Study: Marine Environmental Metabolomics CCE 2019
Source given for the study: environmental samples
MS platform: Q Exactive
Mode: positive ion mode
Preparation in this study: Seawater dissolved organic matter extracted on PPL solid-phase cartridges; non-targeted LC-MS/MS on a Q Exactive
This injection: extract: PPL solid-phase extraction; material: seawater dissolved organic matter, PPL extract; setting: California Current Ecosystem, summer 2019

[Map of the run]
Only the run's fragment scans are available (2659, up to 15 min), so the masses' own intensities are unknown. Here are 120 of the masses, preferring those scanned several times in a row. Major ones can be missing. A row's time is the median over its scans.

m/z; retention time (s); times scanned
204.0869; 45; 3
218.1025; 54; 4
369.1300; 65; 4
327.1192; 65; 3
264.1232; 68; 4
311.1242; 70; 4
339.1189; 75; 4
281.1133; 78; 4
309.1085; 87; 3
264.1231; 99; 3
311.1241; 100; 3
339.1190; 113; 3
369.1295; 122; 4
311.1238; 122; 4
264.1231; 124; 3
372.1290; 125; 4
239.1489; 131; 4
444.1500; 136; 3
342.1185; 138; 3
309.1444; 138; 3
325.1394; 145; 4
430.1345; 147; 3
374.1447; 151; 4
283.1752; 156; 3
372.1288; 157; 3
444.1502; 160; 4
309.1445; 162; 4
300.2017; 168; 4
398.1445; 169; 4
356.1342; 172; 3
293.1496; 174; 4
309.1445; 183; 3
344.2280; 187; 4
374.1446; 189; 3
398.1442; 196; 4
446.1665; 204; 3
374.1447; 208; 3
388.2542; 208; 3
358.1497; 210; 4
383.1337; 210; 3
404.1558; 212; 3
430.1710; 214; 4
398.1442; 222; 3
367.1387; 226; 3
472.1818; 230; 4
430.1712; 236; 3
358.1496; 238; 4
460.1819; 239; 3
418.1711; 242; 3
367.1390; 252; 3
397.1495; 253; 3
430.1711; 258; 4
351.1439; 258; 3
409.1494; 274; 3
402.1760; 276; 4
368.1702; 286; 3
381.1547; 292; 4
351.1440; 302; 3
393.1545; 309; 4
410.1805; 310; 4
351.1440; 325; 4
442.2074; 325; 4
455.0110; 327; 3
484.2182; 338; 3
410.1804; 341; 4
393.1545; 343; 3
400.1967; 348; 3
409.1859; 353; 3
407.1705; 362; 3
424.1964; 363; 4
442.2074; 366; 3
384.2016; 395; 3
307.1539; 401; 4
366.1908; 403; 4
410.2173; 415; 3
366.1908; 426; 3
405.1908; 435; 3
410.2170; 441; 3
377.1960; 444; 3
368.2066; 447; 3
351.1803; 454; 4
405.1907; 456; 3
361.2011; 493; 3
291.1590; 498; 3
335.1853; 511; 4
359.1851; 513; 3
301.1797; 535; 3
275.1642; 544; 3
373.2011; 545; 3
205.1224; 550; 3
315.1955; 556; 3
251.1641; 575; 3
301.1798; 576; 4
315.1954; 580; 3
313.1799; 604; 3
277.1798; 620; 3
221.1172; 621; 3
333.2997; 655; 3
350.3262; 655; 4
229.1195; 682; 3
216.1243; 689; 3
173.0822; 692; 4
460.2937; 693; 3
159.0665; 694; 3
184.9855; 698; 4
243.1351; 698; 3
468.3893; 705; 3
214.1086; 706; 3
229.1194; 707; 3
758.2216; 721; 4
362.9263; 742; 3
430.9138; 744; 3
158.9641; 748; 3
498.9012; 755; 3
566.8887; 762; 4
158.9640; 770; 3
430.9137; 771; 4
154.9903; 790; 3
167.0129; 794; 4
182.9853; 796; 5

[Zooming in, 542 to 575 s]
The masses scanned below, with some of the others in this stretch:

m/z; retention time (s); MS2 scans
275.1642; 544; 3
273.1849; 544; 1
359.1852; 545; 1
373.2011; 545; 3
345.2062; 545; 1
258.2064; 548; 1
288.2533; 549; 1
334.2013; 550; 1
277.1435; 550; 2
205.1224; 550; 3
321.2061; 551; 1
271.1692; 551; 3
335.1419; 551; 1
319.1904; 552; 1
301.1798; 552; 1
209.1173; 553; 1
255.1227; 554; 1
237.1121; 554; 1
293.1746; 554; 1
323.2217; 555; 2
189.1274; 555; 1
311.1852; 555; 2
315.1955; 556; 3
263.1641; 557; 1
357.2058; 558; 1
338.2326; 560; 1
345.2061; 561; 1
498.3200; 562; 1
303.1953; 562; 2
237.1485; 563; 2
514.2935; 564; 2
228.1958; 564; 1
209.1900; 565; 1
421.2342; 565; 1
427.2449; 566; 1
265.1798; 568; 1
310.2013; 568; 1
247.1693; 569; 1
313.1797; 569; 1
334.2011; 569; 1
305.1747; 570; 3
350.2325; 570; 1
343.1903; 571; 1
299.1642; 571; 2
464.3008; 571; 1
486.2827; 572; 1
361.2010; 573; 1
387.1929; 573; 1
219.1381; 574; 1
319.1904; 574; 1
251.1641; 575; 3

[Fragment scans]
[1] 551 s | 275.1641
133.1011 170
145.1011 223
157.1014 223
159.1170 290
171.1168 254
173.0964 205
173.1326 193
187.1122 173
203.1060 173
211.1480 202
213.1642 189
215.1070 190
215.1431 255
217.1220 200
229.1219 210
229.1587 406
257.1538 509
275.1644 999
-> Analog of Damsin (C=C1C(=O)OC2C1CCC(C)C1CCC(=O)C12C); mass difference +26.0157, +C2H2. That gives C17H22O3 ([M+H]+). Treat the relationship as a lead only.
Assigned peaks:
- m/z 171.1168 C13H15+
- m/z 173.1326 C13H17+
- m/z 187.1122 C13H15O+ loss of C4H8O2
- m/z 211.1480 C16H19+ loss of CH2O2 + H2O
- m/z 213.1642 C16H21+ loss of CH2O3
- m/z 215.1070 C14H15O2+ loss of C3H8O
- m/z 215.1431 C15H19O+ loss of C2H4O2
- m/z 217.1220 C14H17O2+ loss of C3H6O
- m/z 229.1587 C16H21O+ loss of CH2O2
- m/z 257.1538 C17H21O2+ loss of H2O
- m/z 275.1644 C17H23O3+ (precursor)

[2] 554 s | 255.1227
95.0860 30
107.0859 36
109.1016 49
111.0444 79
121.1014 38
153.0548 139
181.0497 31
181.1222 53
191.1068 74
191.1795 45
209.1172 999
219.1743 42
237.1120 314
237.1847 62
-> Composition C13H19O5+; not identified further. Estimated probability 1.00.
Assigned peaks:
- m/z 109.1016 C8H13+
- m/z 111.0444 C6H7O2+
- m/z 153.0548 C8H9O3+
- m/z 181.1222 C11H17O2+ loss of C2H2O3
- m/z 191.1068 C12H15O2+ loss of CH2O2 + H2O
- m/z 209.1172 C12H17O3+ loss of CH2O2
- m/z 237.1120 C13H17O4+ loss of H2O

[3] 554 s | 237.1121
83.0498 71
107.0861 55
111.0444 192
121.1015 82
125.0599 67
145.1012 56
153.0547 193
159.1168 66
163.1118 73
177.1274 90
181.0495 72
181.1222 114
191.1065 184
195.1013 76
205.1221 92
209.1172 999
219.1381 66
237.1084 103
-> Composition C13H17O4+; not identified further. Estimated probability 0.99.
Assigned peaks:
- m/z 83.0498 C5H7O+
- m/z 107.0861 C8H11+
- m/z 111.0444 C6H7O2+
- m/z 121.1015 C9H13+
- m/z 125.0599 C7H9O2+
- m/z 153.0547 C8H9O3+ loss of C5H8O
- m/z 163.1118 C11H15O+ loss of C2H2O3
- m/z 181.0495 C9H9O4+ loss of C4H8
- m/z 181.1222 C11H17O2+ loss of C2O2
- m/z 191.1065 C12H15O2+ loss of CH2O2
- m/z 195.1013 C11H15O3+ loss of C2H2O
- m/z 209.1172 C12H17O3+ loss of CO

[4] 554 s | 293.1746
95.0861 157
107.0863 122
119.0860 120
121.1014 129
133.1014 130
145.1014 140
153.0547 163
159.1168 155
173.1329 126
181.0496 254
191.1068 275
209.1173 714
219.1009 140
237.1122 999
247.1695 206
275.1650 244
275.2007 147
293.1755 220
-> Composition C17H25O4+; not identified further. Estimated probability 1.00.
Assigned peaks:
- m/z 95.0861 C7H11+
- m/z 107.0863 C8H11+
- m/z 119.0860 C9H11+
- m/z 121.1014 C9H13+
- m/z 153.0547 C8H9O3+
- m/z 173.1329 C13H17+
- m/z 181.0496 C9H9O4+
- m/z 191.1068 C12H15O2+
- m/z 209.1173 C12H17O3+ loss of C5H8O
- m/z 237.1122 C13H17O4+ loss of C4H8
- m/z 247.1695 C16H23O2+ loss of CH2O2
- m/z 275.1650 C17H23O3+ loss of H2O
- m/z 293.1755 C17H25O4+ (precursor)

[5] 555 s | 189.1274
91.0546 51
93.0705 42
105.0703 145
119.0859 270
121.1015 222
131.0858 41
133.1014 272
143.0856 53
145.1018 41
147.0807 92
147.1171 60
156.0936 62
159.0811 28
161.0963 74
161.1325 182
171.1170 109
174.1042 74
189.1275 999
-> Composition C13H17O+; not identified further. Estimated probability 1.00.
Assigned peaks:
- m/z 91.0546 C7H7+ loss of C6H10O
- m/z 93.0705 C7H9+ loss of C6H8O
- m/z 105.0703 C8H9+ loss of C5H8O
- m/z 119.0859 C9H11+ loss of C4H6O
- m/z 121.1015 C9H13+ loss of C4H4O
- m/z 131.0858 C10H11+ loss of C3H6O
- m/z 143.0856 C11H11+ loss of C2H6O
- m/z 147.0807 C10H11O+ loss of C3H6
- m/z 147.1171 C11H15+ loss of C2H2O
- m/z 156.0936 C12H12+•
- m/z 159.0811 C11H11O+ loss of C2H6
- m/z 161.1325 C12H17+ loss of CO
- m/z 171.1170 C13H15+ loss of H2O
- m/z 174.1042 C12H14O+•
- m/z 189.1275 C13H17O+ (precursor)

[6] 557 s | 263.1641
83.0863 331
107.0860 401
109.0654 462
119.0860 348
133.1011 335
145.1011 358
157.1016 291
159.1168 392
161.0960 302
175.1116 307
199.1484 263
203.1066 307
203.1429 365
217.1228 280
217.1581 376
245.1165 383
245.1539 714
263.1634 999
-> Level 3: related to the [M+H]+ ion of parthenolide, C=C1C(=O)OC2C1CCC(C)=CCCC1(C)OC21, with +CH2 (+14.0157 Da). Likely C16H22O3, observed as [M+H]+. Probably one more CH2 (methylated form or homolog); the site is not known. The scaffold is a hypothesis.
Assigned peaks:
- m/z 83.0863 C6H11+
- m/z 107.0860 C8H11+
- m/z 109.0654 C7H9O+
- m/z 119.0860 C9H11+
- m/z 175.1116 C12H15O+ loss of C4H8O2
- m/z 199.1484 C15H19+ loss of CH2O2 + H2O
- m/z 203.1066 C13H15O2+ loss of C3H8O
- m/z 203.1429 C14H19O+ loss of C2H4O2
- m/z 217.1228 C14H17O2+ loss of C2H6O
- m/z 245.1539 C16H21O2+ loss of H2O
- m/z 263.1634 C16H23O3+ (precursor)

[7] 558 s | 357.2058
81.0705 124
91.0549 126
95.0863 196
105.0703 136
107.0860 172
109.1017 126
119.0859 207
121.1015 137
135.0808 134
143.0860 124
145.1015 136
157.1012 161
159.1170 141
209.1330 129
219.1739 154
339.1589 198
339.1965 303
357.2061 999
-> Composition C22H29O4+; not identified further. Estimated probability 0.99.
Assigned peaks:
- m/z 81.0705 C6H9+
- m/z 91.0549 C7H7+
- m/z 95.0863 C7H11+
- m/z 105.0703 C8H9+
- m/z 107.0860 C8H11+
- m/z 109.1017 C8H13+
- m/z 119.0859 C9H11+
- m/z 121.1015 C9H13+
- m/z 135.0808 C9H11O+
- m/z 143.0860 C11H11+
- m/z 209.1330 C16H17+
- m/z 219.1739 C15H23O+
- m/z 339.1965 C22H27O3+ loss of H2O
- m/z 357.2061 C22H29O4+ (precursor)

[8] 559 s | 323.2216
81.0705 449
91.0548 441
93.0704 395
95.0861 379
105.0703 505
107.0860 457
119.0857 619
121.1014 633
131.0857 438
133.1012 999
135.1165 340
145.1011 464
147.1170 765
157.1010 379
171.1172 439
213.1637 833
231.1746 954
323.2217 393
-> Composition C19H31O4+; not identified further. Estimated probability 1.00.
Assigned peaks:
- m/z 81.0705 C6H9+
- m/z 91.0548 C7H7+
- m/z 93.0704 C7H9+
- m/z 95.0861 C7H11+
- m/z 105.0703 C8H9+
- m/z 107.0860 C8H11+
- m/z 119.0857 C9H11+
- m/z 121.1014 C9H13+
- m/z 131.0857 C10H11+
- m/z 135.1165 C10H15+
- m/z 147.1170 C11H15+
- m/z 171.1172 C13H15+
- m/z 213.1637 C16H21+
- m/z 231.1746 C16H23O+ loss of C3H8O3
- m/z 323.2217 C19H31O4+ (precursor)

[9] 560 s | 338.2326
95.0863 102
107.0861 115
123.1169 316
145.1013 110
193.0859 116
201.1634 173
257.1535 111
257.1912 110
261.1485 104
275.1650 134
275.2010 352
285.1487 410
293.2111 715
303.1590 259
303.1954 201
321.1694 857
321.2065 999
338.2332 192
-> Likely formula C19H28O4 ([M+NH4]+, ion C19H32NO4+). Estimated probability 0.90.
Assigned peaks:
- m/z 95.0863 C7H11+
- m/z 107.0861 C8H11+
- m/z 123.1169 C9H15+
- m/z 193.0859 C11H13O3+
- m/z 201.1634 C15H21+
- m/z 257.1535 C17H21O2+
- m/z 257.1912 C18H25O+
- m/z 261.1485 C16H21O3+
- m/z 275.1650 C17H23O3+
- m/z 275.2010 C18H27O2+ loss of CH5NO2
- m/z 293.2111 C18H29O3+ loss of CH3NO
- m/z 303.1954 C19H27O3+ loss of H2O + NH3
- m/z 321.2065 C19H29O4+ loss of NH3
- m/z 338.2332 C19H32NO4+ (precursor)

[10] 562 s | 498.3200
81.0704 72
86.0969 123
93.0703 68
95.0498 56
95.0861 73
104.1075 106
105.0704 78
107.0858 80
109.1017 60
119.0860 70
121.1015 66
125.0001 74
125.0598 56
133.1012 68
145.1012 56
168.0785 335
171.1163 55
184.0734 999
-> Likely formula C23H48NO8P ([M+H]+, ion C23H49NO8P+). Estimated probability 0.92. Likely class: Glycerophospholipids.
Assigned peaks:
- m/z 81.0704 C6H9+
- m/z 86.0969 C5H12N+
- m/z 93.0703 C7H9+
- m/z 95.0498 C6H7O+
- m/z 95.0861 C7H11+
- m/z 104.1075 C5H14NO+
- m/z 105.0704 C8H9+
- m/z 107.0858 C8H11+
- m/z 109.1017 C8H13+
- m/z 119.0860 C9H11+
- m/z 121.1015 C9H13+
- m/z 125.0001 C2H6O4P+
- m/z 125.0598 C7H9O2+
- m/z 168.0785 C5H15NO3P+
- m/z 171.1163 C13H15+
- m/z 184.0734 C5H15NO4P+

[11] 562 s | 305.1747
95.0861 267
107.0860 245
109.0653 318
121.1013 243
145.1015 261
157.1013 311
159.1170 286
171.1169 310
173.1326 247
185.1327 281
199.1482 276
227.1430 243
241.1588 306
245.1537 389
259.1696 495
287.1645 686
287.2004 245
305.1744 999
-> Composition C18H25O4+; not identified further. Estimated probability 1.00.
Assigned peaks:
- m/z 95.0861 C7H11+
- m/z 107.0860 C8H11+
- m/z 109.0653 C7H9O+
- m/z 121.1013 C9H13+
- m/z 171.1169 C13H15+
- m/z 173.1326 C13H17+
- m/z 185.1327 C14H17+
- m/z 199.1482 C15H19+
- m/z 227.1430 C16H19O+ loss of C2H6O3
- m/z 241.1588 C17H21O+ loss of CH2O2 + H2O
- m/z 245.1537 C16H21O2+ loss of C2H4O2
- m/z 259.1696 C17H23O2+ loss of CH2O2
- m/z 287.1645 C18H23O3+ loss of H2O
- m/z 305.1744 C18H25O4+ (precursor)

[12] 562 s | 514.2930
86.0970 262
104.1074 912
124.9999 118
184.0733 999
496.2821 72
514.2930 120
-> Lipid: LPC 18:5 (C26H44NO7P, [M+H]+).
Assigned peaks:
- m/z 86.0970 C5H12N+
- m/z 104.1074 C5H14NO+
- m/z 124.9999 C2H6O4P+
- m/z 184.0733 C5H15NO4P+
- m/z 496.2821 C26H43NO6P+ loss of H2O
- m/z 514.2930 C26H45NO7P+ (precursor)

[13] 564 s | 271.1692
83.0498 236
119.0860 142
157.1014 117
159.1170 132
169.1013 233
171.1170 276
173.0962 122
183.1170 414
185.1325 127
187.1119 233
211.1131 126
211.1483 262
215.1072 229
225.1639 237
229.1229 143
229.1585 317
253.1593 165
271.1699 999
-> Composition C18H23O2+; not identified further. Estimated probability 0.99.
Assigned peaks:
- m/z 83.0498 C5H7O+
- m/z 119.0860 C9H11+
- m/z 169.1013 C13H13+
- m/z 171.1170 C13H15+
- m/z 183.1170 C14H15+ loss of C4H8O2
- m/z 185.1325 C14H17+ loss of C4H6O2
- m/z 187.1119 C13H15O+ loss of C5H8O
- m/z 211.1131 C15H15O+ loss of C3H8O
- m/z 211.1483 C16H19+ loss of C2H4O2
- m/z 215.1072 C14H15O2+ loss of C4H8
- m/z 225.1639 C17H21+ loss of CH2O2
- m/z 229.1229 C15H17O2+ loss of C3H6
- m/z 229.1585 C16H21O+ loss of C2H2O
- m/z 253.1593 C18H21O+ loss of H2O
- m/z 271.1699 C18H23O2+ (precursor)

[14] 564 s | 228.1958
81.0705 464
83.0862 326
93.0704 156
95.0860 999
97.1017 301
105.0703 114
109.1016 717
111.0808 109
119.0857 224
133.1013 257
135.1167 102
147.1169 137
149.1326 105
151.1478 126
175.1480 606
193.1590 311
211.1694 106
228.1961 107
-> Composition C13H26NO2+; not identified further. Estimated probability 1.00. Likely class: Fatty Acyls.
Assigned peaks:
- m/z 81.0705 C6H9+
- m/z 83.0862 C6H11+
- m/z 93.0704 C7H9+
- m/z 95.0860 C7H11+
- m/z 97.1017 C7H13+
- m/z 105.0703 C8H9+
- m/z 109.1016 C8H13+
- m/z 111.0808 C7H11O+
- m/z 119.0857 C9H11+
- m/z 135.1167 C10H15+
- m/z 147.1169 C11H15+
- m/z 149.1326 C11H17+
- m/z 151.1478 C11H19+ loss of C2H7NO2
- m/z 175.1480 C13H19+ loss of 2 H2O + NH3
- m/z 193.1590 C13H21O+ loss of H2O + NH3
- m/z 211.1694 C13H23O2+ loss of NH3
- m/z 228.1961 C13H26NO2+ (precursor)

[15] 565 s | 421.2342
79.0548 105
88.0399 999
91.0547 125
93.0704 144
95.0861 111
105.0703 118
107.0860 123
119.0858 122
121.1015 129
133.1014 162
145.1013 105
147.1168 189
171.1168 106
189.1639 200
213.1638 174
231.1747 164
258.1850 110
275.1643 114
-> By mass alone: 171.1168 C13H15+, 147.1168 C11H15+, 121.1015 C9H13+, 119.0858 C9H11+, 107.0860 C8H11+, 105.0703 C8H9+, 95.0861 C7H11+, 93.0704 C7H9+, 91.0547 C7H7+, 88.0399 C3H6NO2+, 79.0548 C6H7+. Formula candidates: C22H33N2O6+, score 0.12.

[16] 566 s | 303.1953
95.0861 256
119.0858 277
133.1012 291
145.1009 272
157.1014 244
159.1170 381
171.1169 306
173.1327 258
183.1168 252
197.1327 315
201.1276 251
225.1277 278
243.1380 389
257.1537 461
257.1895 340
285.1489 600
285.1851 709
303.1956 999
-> Appears at about the same time as scan 9, and the two masses fit one molecule, C19H28O4, as [M+NH4]+ there and [M+H-H2O]+ here. The ion is then C19H27O3+.
Assigned peaks:
- m/z 95.0861 C7H11+
- m/z 119.0858 C9H11+
- m/z 171.1169 C13H15+
- m/z 173.1327 C13H17+
- m/z 183.1168 C14H15+
- m/z 197.1327 C15H17+
- m/z 201.1276 C14H17O+
- m/z 225.1277 C16H17O+
- m/z 243.1380 C16H19O2+ loss of C3H8O
- m/z 257.1537 C17H21O2+ loss of C2H6O
- m/z 285.1851 C19H25O2+ loss of H2O
- m/z 303.1956 C19H27O3+ (precursor)

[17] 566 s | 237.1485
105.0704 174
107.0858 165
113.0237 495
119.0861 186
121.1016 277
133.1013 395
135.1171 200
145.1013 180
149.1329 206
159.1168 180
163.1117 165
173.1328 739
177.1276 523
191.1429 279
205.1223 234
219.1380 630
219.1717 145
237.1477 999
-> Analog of parthenolide (C=C1C(=O)OC2C1CCC(C)=CCCC1(C)OC21); mass difference -12.0000, -C. So [M+H]+ of C14H20O3. The link is tentative.
Assigned peaks:
- m/z 105.0704 C8H9+
- m/z 107.0858 C8H11+
- m/z 119.0861 C9H11+
- m/z 121.1016 C9H13+
- m/z 135.1171 C10H15+
- m/z 149.1329 C11H17+ loss of C3H4O3
- m/z 163.1117 C11H15O+ loss of C3H6O2
- m/z 173.1328 C13H17+ loss of CH2O2 + H2O
- m/z 177.1276 C12H17O+ loss of C2H4O2
- m/z 191.1429 C13H19O+ loss of CH2O2
- m/z 219.1380 C14H19O2+ loss of H2O
- m/z 237.1477 C14H21O3+ (precursor)

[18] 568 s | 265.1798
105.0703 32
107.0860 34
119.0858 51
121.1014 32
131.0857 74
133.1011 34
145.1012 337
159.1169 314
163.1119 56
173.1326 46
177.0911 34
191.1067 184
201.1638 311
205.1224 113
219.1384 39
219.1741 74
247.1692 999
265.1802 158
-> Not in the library, but it fragments like parthenolide (C=C1C(=O)OC2C1CCC(C)=CCCC1(C)OC21) offset by +16.0313 = +CH4. Formula C16H24O3, [M+H]+. Treat the relationship as a lead only.
Assigned peaks:
- m/z 105.0703 C8H9+
- m/z 107.0860 C8H11+
- m/z 119.0858 C9H11+
- m/z 121.1014 C9H13+
- m/z 131.0857 C10H11+
- m/z 163.1119 C11H15O+
- m/z 173.1326 C13H17+ loss of C3H8O3
- m/z 191.1067 C12H15O2+ loss of C4H10O
- m/z 201.1638 C15H21+ loss of CH2O2 + H2O
- m/z 205.1224 C13H17O2+ loss of C3H8O
- m/z 219.1384 C14H19O2+ loss of C2H6O
- m/z 219.1741 C15H23O+ loss of CH2O2
- m/z 247.1692 C16H23O2+ loss of H2O
- m/z 265.1802 C16H25O3+ (precursor)

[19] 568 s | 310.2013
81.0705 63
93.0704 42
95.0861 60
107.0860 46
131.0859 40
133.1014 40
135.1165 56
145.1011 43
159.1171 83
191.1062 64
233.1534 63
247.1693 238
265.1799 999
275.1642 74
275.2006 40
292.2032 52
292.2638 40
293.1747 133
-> Composition C17H28NO4+; not identified further. Estimated probability 0.99.
Assigned peaks:
- m/z 81.0705 C6H9+
- m/z 93.0704 C7H9+
- m/z 95.0861 C7H11+
- m/z 107.0860 C8H11+
- m/z 135.1165 C10H15+
- m/z 191.1062 C12H15O2+
- m/z 233.1534 C15H21O2+ loss of C2H7NO2
- m/z 247.1693 C16H23O2+ loss of CH5NO2
- m/z 265.1799 C16H25O3+ loss of CH3NO
- m/z 275.1642 C17H23O3+ loss of H2O + NH3
- m/z 293.1747 C17H25O4+ loss of NH3

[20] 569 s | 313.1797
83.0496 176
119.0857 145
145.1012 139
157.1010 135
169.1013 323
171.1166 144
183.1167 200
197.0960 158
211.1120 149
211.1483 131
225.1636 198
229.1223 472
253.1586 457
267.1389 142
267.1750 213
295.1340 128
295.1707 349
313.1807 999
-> Composition C20H25O3+; not identified further. Estimated probability 1.00.
Assigned peaks:
- m/z 83.0496 C5H7O+
- m/z 119.0857 C9H11+
- m/z 169.1013 C13H13+
- m/z 171.1166 C13H15+
- m/z 183.1167 C14H15+
- m/z 197.0960 C14H13O+
- m/z 211.1120 C15H15O+
- m/z 211.1483 C16H19+
- m/z 225.1636 C17H21+ loss of C3H4O3
- m/z 229.1223 C15H17O2+ loss of C5H8O
- m/z 253.1586 C18H21O+ loss of C2H4O2
- m/z 267.1389 C18H19O2+ loss of C2H6O
- m/z 267.1750 C19H23O+ loss of CH2O2
- m/z 295.1707 C20H23O2+ loss of H2O
- m/z 313.1807 C20H25O3+ (precursor)

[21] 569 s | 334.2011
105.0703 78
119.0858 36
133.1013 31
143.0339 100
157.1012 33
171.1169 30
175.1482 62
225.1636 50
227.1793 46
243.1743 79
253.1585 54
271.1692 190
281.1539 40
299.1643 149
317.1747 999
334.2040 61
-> Likely formula C19H24O4 ([M+NH4]+, ion C19H28NO4+). Estimated probability 0.99.
Assigned peaks:
- m/z 105.0703 C8H9+
- m/z 143.0339 C6H7O4+
- m/z 175.1482 C13H19+
- m/z 225.1636 C17H21+
- m/z 227.1793 C17H23+
- m/z 243.1743 C17H23O+ loss of C2H5NO3
- m/z 253.1585 C18H21O+
- m/z 271.1692 C18H23O2+ loss of CH5NO2
- m/z 281.1539 C19H21O2+ loss of 2 H2O + NH3
- m/z 299.1643 C19H23O3+ loss of H2O + NH3
- m/z 317.1747 C19H25O4+ loss of NH3
- m/z 334.2040 C19H28NO4+ (precursor)

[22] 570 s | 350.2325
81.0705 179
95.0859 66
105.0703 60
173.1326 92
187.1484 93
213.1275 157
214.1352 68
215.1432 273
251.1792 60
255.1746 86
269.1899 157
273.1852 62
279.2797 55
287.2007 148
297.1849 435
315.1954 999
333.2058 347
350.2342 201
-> Composition C20H32NO4+; not identified further. Estimated probability 1.00.
Assigned peaks:
- m/z 81.0705 C6H9+
- m/z 95.0859 C7H11+
- m/z 105.0703 C8H9+
- m/z 173.1326 C13H17+
- m/z 187.1484 C14H19+
- m/z 215.1432 C15H19O+
- m/z 251.1792 C19H23+
- m/z 255.1746 C18H23O+
- m/z 269.1899 C19H25O+
- m/z 273.1852 C18H25O2+ loss of C2H7NO2
- m/z 287.2007 C19H27O2+ loss of CH5NO2
- m/z 297.1849 C20H25O2+ loss of 2 H2O + NH3
- m/z 315.1954 C20H27O3+ loss of H2O + NH3
- m/z 333.2058 C20H29O4+ loss of NH3
- m/z 350.2342 C20H32NO4+ (precursor)

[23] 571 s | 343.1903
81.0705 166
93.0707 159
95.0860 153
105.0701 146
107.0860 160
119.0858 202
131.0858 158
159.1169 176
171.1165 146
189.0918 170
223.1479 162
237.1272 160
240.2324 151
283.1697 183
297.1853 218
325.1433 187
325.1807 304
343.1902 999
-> Composition C21H27O4+; not identified further. Estimated probability 0.98.
Assigned peaks:
- m/z 81.0705 C6H9+
- m/z 93.0707 C7H9+
- m/z 95.0860 C7H11+
- m/z 105.0701 C8H9+
- m/z 107.0860 C8H11+
- m/z 119.0858 C9H11+
- m/z 131.0858 C10H11+
- m/z 171.1165 C13H15+
- m/z 189.0918 C12H13O2+
- m/z 223.1479 C17H19+
- m/z 237.1272 C17H17O+
- m/z 283.1697 C19H23O2+ loss of C2H4O2
- m/z 297.1853 C20H25O2+ loss of CH2O2
- m/z 325.1807 C21H25O3+ loss of H2O
- m/z 343.1902 C21H27O4+ (precursor)

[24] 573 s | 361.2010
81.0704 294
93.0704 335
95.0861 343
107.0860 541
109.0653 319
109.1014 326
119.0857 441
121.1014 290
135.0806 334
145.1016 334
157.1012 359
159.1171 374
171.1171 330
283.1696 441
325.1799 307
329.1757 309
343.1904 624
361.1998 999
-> Composition C21H29O5+; not identified further. Estimated probability 1.00.
Assigned peaks:
- m/z 81.0704 C6H9+
- m/z 93.0704 C7H9+
- m/z 95.0861 C7H11+
- m/z 107.0860 C8H11+
- m/z 109.0653 C7H9O+
- m/z 109.1014 C8H13+
- m/z 119.0857 C9H11+
- m/z 121.1014 C9H13+
- m/z 135.0806 C9H11O+
- m/z 171.1171 C13H15+
- m/z 283.1696 C19H23O2+ loss of C2H6O3
- m/z 325.1799 C21H25O3+ loss of 2 H2O
- m/z 329.1757 C20H25O4+ loss of CH4O
- m/z 343.1904 C21H27O4+ loss of H2O
- m/z 361.1998 C21H29O5+ (precursor)

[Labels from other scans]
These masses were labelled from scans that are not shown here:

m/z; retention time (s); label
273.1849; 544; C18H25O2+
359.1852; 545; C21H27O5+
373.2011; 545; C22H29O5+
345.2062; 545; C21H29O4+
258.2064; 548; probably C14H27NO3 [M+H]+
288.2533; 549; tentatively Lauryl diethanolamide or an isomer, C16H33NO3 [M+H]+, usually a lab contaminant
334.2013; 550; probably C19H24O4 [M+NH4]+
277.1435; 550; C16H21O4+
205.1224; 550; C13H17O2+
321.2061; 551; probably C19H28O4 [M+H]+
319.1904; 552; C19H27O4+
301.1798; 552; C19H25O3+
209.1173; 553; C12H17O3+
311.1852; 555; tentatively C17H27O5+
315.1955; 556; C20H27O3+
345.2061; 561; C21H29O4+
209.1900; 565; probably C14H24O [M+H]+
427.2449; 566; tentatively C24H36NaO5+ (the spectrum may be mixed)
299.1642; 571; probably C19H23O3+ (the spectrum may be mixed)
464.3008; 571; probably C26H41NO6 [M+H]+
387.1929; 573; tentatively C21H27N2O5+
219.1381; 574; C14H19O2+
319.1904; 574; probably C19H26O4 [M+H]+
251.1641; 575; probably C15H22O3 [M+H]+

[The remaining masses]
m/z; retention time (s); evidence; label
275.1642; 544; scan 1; probably C17H22O3 [M+H]+
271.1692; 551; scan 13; C18H23O2+
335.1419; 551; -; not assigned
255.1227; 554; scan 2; C13H19O5+
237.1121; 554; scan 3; C13H17O4+
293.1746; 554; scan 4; C17H25O4+
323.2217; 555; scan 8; C19H31O4+
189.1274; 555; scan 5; C13H17O+
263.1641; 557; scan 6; probably C16H22O3 [M+H]+
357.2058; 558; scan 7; C22H29O4+
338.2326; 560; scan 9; probably C19H28O4 [M+NH4]+
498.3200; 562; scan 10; probably C23H48NO8P [M+H]+
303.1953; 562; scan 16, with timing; probably [M+H-H2O]+ of the molecule that gives 338.2326 (C19H28O4)
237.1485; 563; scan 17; probably C14H20O3 [M+H]+
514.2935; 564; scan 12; LPC 18:5, C26H44NO7P [M+H]+
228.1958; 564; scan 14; C13H26NO2+
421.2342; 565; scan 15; not assigned
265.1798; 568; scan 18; probably C16H24O3 [M+H]+
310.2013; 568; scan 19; C17H28NO4+
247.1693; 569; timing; probably [M+H-H2O]+ of the molecule that gives 265.1798 (C16H24O3)
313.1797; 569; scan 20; C20H25O3+
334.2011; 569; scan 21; probably C19H24O4 [M+NH4]+
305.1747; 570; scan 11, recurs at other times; C18H25O4+ (perhaps background, or a peak's tail)
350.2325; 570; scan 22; C20H32NO4+
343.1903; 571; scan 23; C21H27O4+
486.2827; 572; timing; probably [M+Na]+ of the molecule that gives 464.3008 (C26H41NO6)
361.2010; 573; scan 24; C21H29O5+

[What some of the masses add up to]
- At 560 s, 2 masses probably come from one molecule, C19H28O4: 338.2326 [M+NH4]+ and 303.1953 [M+H-H2O]+.
- At 568 s, 2 masses probably come from one molecule, C16H24O3: 265.1798 [M+H]+ and 247.1693 [M+H-H2O]+.
- At 571 s, 2 masses probably come from one molecule, C26H41NO6: 464.3008 [M+H]+ and 486.2827 [M+Na]+.